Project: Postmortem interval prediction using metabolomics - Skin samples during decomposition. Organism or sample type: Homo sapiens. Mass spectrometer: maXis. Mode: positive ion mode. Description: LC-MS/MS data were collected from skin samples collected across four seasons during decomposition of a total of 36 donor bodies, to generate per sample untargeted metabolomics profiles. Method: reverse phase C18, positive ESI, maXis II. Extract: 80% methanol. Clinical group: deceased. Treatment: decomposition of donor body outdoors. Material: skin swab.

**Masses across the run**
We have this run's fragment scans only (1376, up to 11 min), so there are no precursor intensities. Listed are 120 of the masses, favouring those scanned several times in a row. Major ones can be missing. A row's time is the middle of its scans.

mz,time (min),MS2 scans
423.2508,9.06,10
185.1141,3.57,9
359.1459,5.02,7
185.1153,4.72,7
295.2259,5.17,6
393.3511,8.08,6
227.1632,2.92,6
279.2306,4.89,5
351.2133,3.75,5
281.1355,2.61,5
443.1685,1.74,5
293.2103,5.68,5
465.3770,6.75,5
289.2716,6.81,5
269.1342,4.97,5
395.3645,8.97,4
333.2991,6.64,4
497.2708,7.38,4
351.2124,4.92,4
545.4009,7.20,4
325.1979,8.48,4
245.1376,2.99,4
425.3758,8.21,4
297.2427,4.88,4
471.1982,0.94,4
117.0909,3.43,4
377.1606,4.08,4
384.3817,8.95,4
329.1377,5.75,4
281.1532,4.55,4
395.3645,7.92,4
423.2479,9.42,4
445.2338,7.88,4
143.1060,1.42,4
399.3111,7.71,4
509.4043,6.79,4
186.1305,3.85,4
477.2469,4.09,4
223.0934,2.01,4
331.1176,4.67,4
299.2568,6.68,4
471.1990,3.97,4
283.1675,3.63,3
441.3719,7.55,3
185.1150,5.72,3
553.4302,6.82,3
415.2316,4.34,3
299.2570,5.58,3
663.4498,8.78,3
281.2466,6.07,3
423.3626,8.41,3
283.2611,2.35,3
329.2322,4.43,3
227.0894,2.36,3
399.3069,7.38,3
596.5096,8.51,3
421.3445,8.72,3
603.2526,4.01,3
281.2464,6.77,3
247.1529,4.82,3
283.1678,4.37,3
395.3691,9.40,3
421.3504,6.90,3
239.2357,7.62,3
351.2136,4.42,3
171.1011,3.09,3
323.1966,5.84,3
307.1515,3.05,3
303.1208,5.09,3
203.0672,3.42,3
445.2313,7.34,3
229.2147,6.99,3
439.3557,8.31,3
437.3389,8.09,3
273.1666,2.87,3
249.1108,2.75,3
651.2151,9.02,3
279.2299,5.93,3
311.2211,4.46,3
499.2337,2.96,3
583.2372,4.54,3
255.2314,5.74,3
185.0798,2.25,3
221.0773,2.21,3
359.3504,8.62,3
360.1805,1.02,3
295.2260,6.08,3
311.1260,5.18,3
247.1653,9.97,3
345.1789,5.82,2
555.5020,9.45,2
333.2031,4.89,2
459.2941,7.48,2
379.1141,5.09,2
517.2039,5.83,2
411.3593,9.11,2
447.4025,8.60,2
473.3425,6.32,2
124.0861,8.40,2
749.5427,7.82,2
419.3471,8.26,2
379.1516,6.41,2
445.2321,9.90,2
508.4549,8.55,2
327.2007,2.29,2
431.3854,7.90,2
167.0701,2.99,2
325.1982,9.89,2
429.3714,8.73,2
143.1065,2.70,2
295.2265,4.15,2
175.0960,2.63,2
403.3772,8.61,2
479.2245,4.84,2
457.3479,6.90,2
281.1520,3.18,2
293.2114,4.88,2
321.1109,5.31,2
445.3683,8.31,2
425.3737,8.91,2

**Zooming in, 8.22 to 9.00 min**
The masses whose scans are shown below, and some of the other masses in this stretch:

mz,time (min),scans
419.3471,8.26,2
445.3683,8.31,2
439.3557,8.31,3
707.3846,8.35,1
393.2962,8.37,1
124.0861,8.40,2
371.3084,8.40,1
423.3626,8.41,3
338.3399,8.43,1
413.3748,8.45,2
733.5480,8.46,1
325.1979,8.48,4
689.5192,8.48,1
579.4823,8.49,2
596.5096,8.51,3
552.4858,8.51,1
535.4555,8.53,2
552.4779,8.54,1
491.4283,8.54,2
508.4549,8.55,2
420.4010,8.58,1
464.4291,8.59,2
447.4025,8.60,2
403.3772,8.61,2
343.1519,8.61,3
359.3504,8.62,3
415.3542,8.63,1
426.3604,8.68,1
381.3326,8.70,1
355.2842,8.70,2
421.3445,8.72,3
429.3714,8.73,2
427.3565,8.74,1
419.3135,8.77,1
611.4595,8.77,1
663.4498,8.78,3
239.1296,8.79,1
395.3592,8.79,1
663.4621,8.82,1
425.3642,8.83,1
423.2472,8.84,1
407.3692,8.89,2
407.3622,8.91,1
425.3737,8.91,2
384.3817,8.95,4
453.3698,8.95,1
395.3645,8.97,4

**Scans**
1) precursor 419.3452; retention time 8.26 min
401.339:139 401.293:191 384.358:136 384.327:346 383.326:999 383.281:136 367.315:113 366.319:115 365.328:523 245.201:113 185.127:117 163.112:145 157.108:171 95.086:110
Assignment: Mass differences fit H2O to 401.339, 2 H2O to 383.326. Low-mass fragments fit 95.086 C7H11+.

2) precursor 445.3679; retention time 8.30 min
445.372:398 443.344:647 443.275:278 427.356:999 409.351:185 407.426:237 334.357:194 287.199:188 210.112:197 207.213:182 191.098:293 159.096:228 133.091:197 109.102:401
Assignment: Best ion formula, uncertain: C29H49O3+.

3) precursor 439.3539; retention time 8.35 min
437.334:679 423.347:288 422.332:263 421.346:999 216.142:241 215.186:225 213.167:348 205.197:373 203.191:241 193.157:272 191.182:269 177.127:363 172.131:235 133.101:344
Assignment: Best ion formula, uncertain: C30H47O2+. A better scan would help confirm this. Some main peaks are unassigned, so the spectrum may be mixed.

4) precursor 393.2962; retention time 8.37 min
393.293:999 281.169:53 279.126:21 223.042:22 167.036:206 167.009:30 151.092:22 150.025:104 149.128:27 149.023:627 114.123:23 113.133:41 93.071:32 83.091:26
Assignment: Low-mass fragments fit 113.133 C8H17+, 93.071 C7H9+.

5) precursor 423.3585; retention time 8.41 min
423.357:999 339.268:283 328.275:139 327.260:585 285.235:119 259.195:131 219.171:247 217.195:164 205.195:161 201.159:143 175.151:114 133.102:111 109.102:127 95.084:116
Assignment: Low-mass fragments fit 133.102 C10H13+, 109.102 C8H13+.

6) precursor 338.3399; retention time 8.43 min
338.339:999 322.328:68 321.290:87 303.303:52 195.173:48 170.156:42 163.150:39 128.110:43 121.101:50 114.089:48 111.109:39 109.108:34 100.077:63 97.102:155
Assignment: The ion is C22H44NO+. A better scan would help confirm this.

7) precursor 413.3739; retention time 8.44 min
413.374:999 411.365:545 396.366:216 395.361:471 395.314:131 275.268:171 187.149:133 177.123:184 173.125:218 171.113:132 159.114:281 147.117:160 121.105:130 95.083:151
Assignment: Best ion formula, uncertain: C29H49O+.

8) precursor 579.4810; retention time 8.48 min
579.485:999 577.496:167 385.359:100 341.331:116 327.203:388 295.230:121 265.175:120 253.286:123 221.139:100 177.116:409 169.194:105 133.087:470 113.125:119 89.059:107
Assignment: Best ion formula, uncertain: C32H67O8+.

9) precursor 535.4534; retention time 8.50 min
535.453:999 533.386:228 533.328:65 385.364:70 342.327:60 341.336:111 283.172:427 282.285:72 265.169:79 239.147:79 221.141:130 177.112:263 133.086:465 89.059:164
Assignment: Likely formula C30H62O7 ([M+H]+, ion C30H63O7+).

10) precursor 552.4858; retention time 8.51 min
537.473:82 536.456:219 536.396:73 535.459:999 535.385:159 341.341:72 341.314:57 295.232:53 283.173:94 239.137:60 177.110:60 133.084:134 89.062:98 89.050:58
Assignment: Elutes with scan 9, and together they fit one molecule, C30H62O7, as [M+H]+ there and [M+NH4]+ here. Going by this scan only: Mass differences fit NH3 to 535.459.

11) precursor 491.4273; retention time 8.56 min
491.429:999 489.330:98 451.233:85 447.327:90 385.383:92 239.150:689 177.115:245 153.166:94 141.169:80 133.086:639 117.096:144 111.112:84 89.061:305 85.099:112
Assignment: Likely formula C28H58O6 ([M+H]+, ion C28H59O6+). (p = 0.77).
Ranked candidates for C28H58O6 [M+H]+:
- 2-[2-[2-[2-(2-octadecoxyethoxy)ethoxy]ethoxy]ethoxy]ethanol, CCCCCCCCCCCCCCCCCCOCCOCCOCCOCCOCCO (29%)
- CCCCCCCCCCOCCOCCOCCOCCOCCOCCCCCCCC (11%)
- CCCCCCCCCCCCOCCOCCOCCOCCOCCOCCCCCC (8%)
- CCCCCCCCCCCCCOCCOCCOCCOCCOCCOCCCCC (7%)
- CCCCCCCCCC(CCCCCCC)COCCOCCOCCOCCOCCO (4%)
- none of these (41%)
Peak formulas, by exact mass:
- 491.429 precursor
- 239.150 C10H23O6+

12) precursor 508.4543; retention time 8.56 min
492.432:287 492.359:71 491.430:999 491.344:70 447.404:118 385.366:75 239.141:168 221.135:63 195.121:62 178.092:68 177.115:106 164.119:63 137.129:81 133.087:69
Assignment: Appears at about the same time as scan 11, and the two masses fit one molecule, C28H58O6, as [M+H]+ there and [M+NH4]+ here. So this ion is probably C28H62NO6+.
Peak formulas, by exact mass:
- 491.430 C28H59O6+ loss of NH3
- 447.404 C26H55O5+ loss of C2H7NO
- 195.121 C8H19O5+

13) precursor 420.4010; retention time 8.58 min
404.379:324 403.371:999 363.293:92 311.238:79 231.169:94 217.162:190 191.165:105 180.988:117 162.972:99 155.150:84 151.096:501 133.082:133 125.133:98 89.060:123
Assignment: Low-mass fragments fit 125.133 C9H17+, 89.060 C4H9O2+.

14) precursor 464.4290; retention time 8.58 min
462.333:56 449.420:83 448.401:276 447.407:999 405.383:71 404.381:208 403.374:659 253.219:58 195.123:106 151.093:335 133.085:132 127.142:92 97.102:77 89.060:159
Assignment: The ion is C26H58NO5+. A better scan would help confirm this. (p = 0.97).
Peak formulas, by exact mass:
- 448.401 C25H54NO5+ loss of CH4
- 447.407 C26H55O5+ loss of NH3
- 403.374 C24H51O4+ loss of C2H7NO
- 253.219 C16H29O2+
- 195.123 C8H19O5+
- 97.102 C7H13+

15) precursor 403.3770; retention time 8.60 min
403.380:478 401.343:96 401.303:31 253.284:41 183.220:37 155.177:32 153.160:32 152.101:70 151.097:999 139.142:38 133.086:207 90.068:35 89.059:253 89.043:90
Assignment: Likely formula C24H50O4 ([M+H]+, ion C24H51O4+). A better scan would help confirm this. (p = 0.70).
Ranked candidates for C24H50O4 [M+H]+:
- 2-[2-(2-octadecoxyethoxy)ethoxy]ethanol, CCCCCCCCCCCCCCCCCCOCCOCCOCCO (24%)
- 1-[2-[2-(2-nonoxyethoxy)ethoxy]ethoxy]nonane, CCCCCCCCCOCCOCCOCCOCCCCCCCCC (3%)
- none of these (73%)
Peak formulas, by exact mass:
- 403.380 precursor
- 151.097 C6H15O4+

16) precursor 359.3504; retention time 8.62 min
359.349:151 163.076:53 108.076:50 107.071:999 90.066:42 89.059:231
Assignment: Likely formula C22H46O3 ([M+H]+, ion C22H47O3+). A better scan would help confirm this. (p = 0.77).
Ranked candidates for C22H46O3 [M+H]+:
- 2-(2-octadecoxyethoxy)ethanol, CCCCCCCCCCCCCCCCCCOCCOCCO (32%)
- none of these (68%)
Peak formulas, by exact mass:
- 359.349 precursor
- 107.071 C4H11O3+

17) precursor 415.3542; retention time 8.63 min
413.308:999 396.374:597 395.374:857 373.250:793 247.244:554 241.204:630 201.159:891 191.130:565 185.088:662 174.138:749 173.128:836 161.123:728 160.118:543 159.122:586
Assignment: Best ion formula, uncertain: C28H47O2+. A better scan would help confirm this. Some main peaks are unassigned, so the spectrum may be mixed.

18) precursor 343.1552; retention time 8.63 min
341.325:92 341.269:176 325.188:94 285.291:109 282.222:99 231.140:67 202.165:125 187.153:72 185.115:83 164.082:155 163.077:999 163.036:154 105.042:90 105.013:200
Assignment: Tentatively Di(propylene glycol) dibenzoate, CC(COCC(C)OC(=O)c1ccccc1)OC(=O)c1ccccc1 (C20H22O5, [M+H]+). (p = 0.56).
Ranked candidates for C20H22O5 [M+H]+:
- Di(propylene glycol) dibenzoate, CC(COCC(C)OC(=O)c1ccccc1)OC(=O)c1ccccc1 (56%)
- none of these (44%)
Peak formulas, by exact mass:
- 231.140 C15H19O2+
- 163.077 C10H11O2+

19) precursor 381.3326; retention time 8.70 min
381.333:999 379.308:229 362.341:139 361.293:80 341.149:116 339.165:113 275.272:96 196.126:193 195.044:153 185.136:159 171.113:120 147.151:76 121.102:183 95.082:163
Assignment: Elutes with scan 16, and the two masses fit one molecule, C22H46O3, as [M+H]+ there and [M+Na]+ here. So this ion is probably C22H46NaO3+.

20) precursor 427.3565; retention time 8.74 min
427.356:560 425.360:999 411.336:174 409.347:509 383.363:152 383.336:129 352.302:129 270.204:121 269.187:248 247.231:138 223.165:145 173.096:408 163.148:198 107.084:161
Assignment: Best ion formula, uncertain: C29H47O2+. Some main peaks are unassigned, so the spectrum may be mixed.

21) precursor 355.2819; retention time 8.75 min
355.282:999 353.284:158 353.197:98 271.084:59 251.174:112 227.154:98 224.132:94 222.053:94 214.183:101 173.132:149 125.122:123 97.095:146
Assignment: Best ion formula, uncertain: C21H39O4+. A better scan would help confirm this.

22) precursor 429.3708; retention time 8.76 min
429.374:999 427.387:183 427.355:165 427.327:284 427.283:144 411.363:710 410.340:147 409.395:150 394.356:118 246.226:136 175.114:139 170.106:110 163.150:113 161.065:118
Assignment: Best ion formula, uncertain: C29H49O2+.

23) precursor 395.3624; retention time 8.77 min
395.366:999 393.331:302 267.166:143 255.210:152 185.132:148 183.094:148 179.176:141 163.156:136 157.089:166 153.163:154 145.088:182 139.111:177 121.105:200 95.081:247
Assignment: Low-mass fragments fit 163.156 C6H19N4O+, 153.163 C11H21+.

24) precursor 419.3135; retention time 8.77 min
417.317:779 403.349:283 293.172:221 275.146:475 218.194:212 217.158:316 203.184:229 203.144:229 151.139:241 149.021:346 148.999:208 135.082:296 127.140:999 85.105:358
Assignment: Best ion formula, uncertain: C26H43O4+. Some main peaks are unassigned, so the spectrum may be mixed.

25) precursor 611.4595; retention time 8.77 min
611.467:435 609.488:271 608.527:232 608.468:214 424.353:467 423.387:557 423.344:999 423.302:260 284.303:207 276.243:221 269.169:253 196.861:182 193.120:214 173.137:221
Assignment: Best ion formula, uncertain: C39H63O5+. A better scan would help confirm this.

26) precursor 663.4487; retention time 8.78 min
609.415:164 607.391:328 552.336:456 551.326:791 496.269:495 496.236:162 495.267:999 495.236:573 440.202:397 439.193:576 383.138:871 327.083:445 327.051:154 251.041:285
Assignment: Likely formula C42H63O4P ([M+H]+, ion C42H64O4P+). (p = 0.81).
Ranked candidates for C42H63O4P [M+H]+:
- Tris(2,4-di-tert-butylphenyl)phosphate, CC(C)(C)c1ccc(OP(=O)(Oc2ccc(C(C)(C)C)cc2C(C)(C)C)Oc2ccc(C(C)(C)C)cc2C(C)(C)C)c(C(C)(C)C)c1 (31%)
- tris(2,6-ditert-butylphenyl) phosphate, CC(C)(C)c1cccc(C(C)(C)C)c1OP(=O)(Oc1c(C(C)(C)C)cccc1C(C)(C)C)Oc1c(C(C)(C)C)cccc1C(C)(C)C (3%)
- none of these (66%)
Peak formulas, by exact mass:
- 607.391 C38H56O4P+ loss of C4H8
- 551.326 C34H48O4P+
- 495.267 C30H40O4P+
- 383.138 C22H24O4P+

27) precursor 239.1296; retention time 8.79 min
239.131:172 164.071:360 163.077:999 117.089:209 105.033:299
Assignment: Likely formula C13H18O4 ([M+H]+, ion C13H19O4+). A better scan would help confirm this. (p = 0.78).
Ranked candidates for C13H18O4 [M+H]+:
- 1-(2-hydroxypropoxy)propan-2-yl benzoate, CC(O)COCC(C)OC(=O)c1ccccc1 (26%)
- 3-(3-hydroxypropoxy)propyl benzoate, O=C(OCCCOCCCO)c1ccccc1 (9%)
- 2-(2-hydroxypropoxy)propyl benzoate, CC(O)COC(C)COC(=O)c1ccccc1 (4%)
- 1-(1-hydroxypropan-2-yloxy)propan-2-yl benzoate, CC(CO)OCC(C)OC(=O)c1ccccc1 (4%)
- none of these (57%)
Peak formulas, by exact mass:
- 163.077 C10H11O2+ loss of C3H8O2
- 105.033 C7H5O+

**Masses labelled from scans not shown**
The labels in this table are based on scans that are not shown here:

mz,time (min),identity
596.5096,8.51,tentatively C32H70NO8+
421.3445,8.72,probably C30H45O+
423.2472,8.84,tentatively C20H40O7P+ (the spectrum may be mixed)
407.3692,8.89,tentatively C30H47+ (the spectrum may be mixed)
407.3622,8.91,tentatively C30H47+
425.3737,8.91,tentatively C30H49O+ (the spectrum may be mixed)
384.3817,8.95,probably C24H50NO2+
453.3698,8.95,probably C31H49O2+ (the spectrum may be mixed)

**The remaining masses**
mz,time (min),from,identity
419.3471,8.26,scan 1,not assigned
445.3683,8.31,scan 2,tentatively C29H49O3+
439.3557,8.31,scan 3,tentatively C30H47O2+ (the spectrum may be mixed)
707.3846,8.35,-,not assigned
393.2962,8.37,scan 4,not assigned
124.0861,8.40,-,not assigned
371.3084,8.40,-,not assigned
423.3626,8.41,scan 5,not assigned
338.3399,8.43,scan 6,probably C22H44NO+
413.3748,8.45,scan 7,tentatively C29H49O+
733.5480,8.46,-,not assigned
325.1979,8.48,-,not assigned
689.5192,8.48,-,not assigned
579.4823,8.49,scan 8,"tentatively C32H67O8+, in a PEG-type series, so probably a contaminant"
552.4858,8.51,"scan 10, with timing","probably [M+NH4]+ of the molecule that gives 535.4555 (C30H62O7), in a PEG-type series, so probably a contaminant"
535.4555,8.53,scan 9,"probably C30H62O7 [M+H]+, in a PEG-type series, so probably a contaminant"
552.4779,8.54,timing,"probably [M+NH4]+ of the molecule that gives 535.4555 (C30H62O7), in a PEG-type series, so probably a contaminant"
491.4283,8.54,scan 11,"probably C28H58O6 [M+H]+, in a PEG-type series, so probably a contaminant"
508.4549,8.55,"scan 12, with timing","probably [M+NH4]+ of the molecule that gives 491.4283 (C28H58O6), in a PEG-type series, so probably a contaminant"
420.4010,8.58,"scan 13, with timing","probably [M+NH4]+ of the molecule that gives 403.3772 (C24H50O4), in a PEG-type series, so probably a contaminant"
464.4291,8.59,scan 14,probably C26H58NO5+
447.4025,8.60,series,"probably a PEG-type polymer or detergent, one of a series with steps of C2H4O"
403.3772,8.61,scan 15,"probably C24H50O4 [M+H]+, in a PEG-type series, so probably a contaminant"
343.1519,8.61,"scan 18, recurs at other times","tentatively Di(propylene glycol) dibenzoate, C20H22O5 [M+H]+, usually a lab contaminant (perhaps background, or a peak's tail)"
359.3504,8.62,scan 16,"probably C22H46O3 [M+H]+, in a PEG-type series, so probably a contaminant"
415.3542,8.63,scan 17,tentatively C28H47O2+ (the spectrum may be mixed)
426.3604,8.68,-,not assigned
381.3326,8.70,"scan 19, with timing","probably [M+Na]+ of the molecule that gives 359.3504 (C22H46O3), in a PEG-type series, so probably a contaminant"
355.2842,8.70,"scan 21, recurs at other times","tentatively C21H39O4+ (perhaps background, or a peak's tail)"
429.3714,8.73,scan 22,tentatively C29H49O2+
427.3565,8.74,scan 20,tentatively C29H47O2+ (the spectrum may be mixed)
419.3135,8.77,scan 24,tentatively C26H43O4+ (the spectrum may be mixed)
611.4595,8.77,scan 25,tentatively C39H63O5+
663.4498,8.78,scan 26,probably C42H63O4P [M+H]+
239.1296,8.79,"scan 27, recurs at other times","probably C13H18O4 [M+H]+ (perhaps background, or a peak's tail)"
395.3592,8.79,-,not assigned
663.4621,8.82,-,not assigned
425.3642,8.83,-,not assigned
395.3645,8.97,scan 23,not assigned

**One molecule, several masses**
- At 8.53 min, 3 masses probably come from one molecule, C30H62O7, in a PEG-type series, so probably a contaminant: 535.4555 [M+H]+, 552.4779 [M+NH4]+ and 552.4858 [M+NH4]+.
- At 8.54 min, 2 masses probably come from one molecule, C28H58O6, in a PEG-type series, so probably a contaminant: 491.4283 [M+H]+ and 508.4549 [M+NH4]+.
- At 8.61 min, 2 masses probably come from one molecule, C24H50O4, in a PEG-type series, so probably a contaminant: 403.3772 [M+H]+ and 420.4010 [M+NH4]+.
- At 8.62 min, 2 masses probably come from one molecule, C22H46O3, in a PEG-type series, so probably a contaminant: 359.3504 [M+H]+ and 381.3326 [M+Na]+.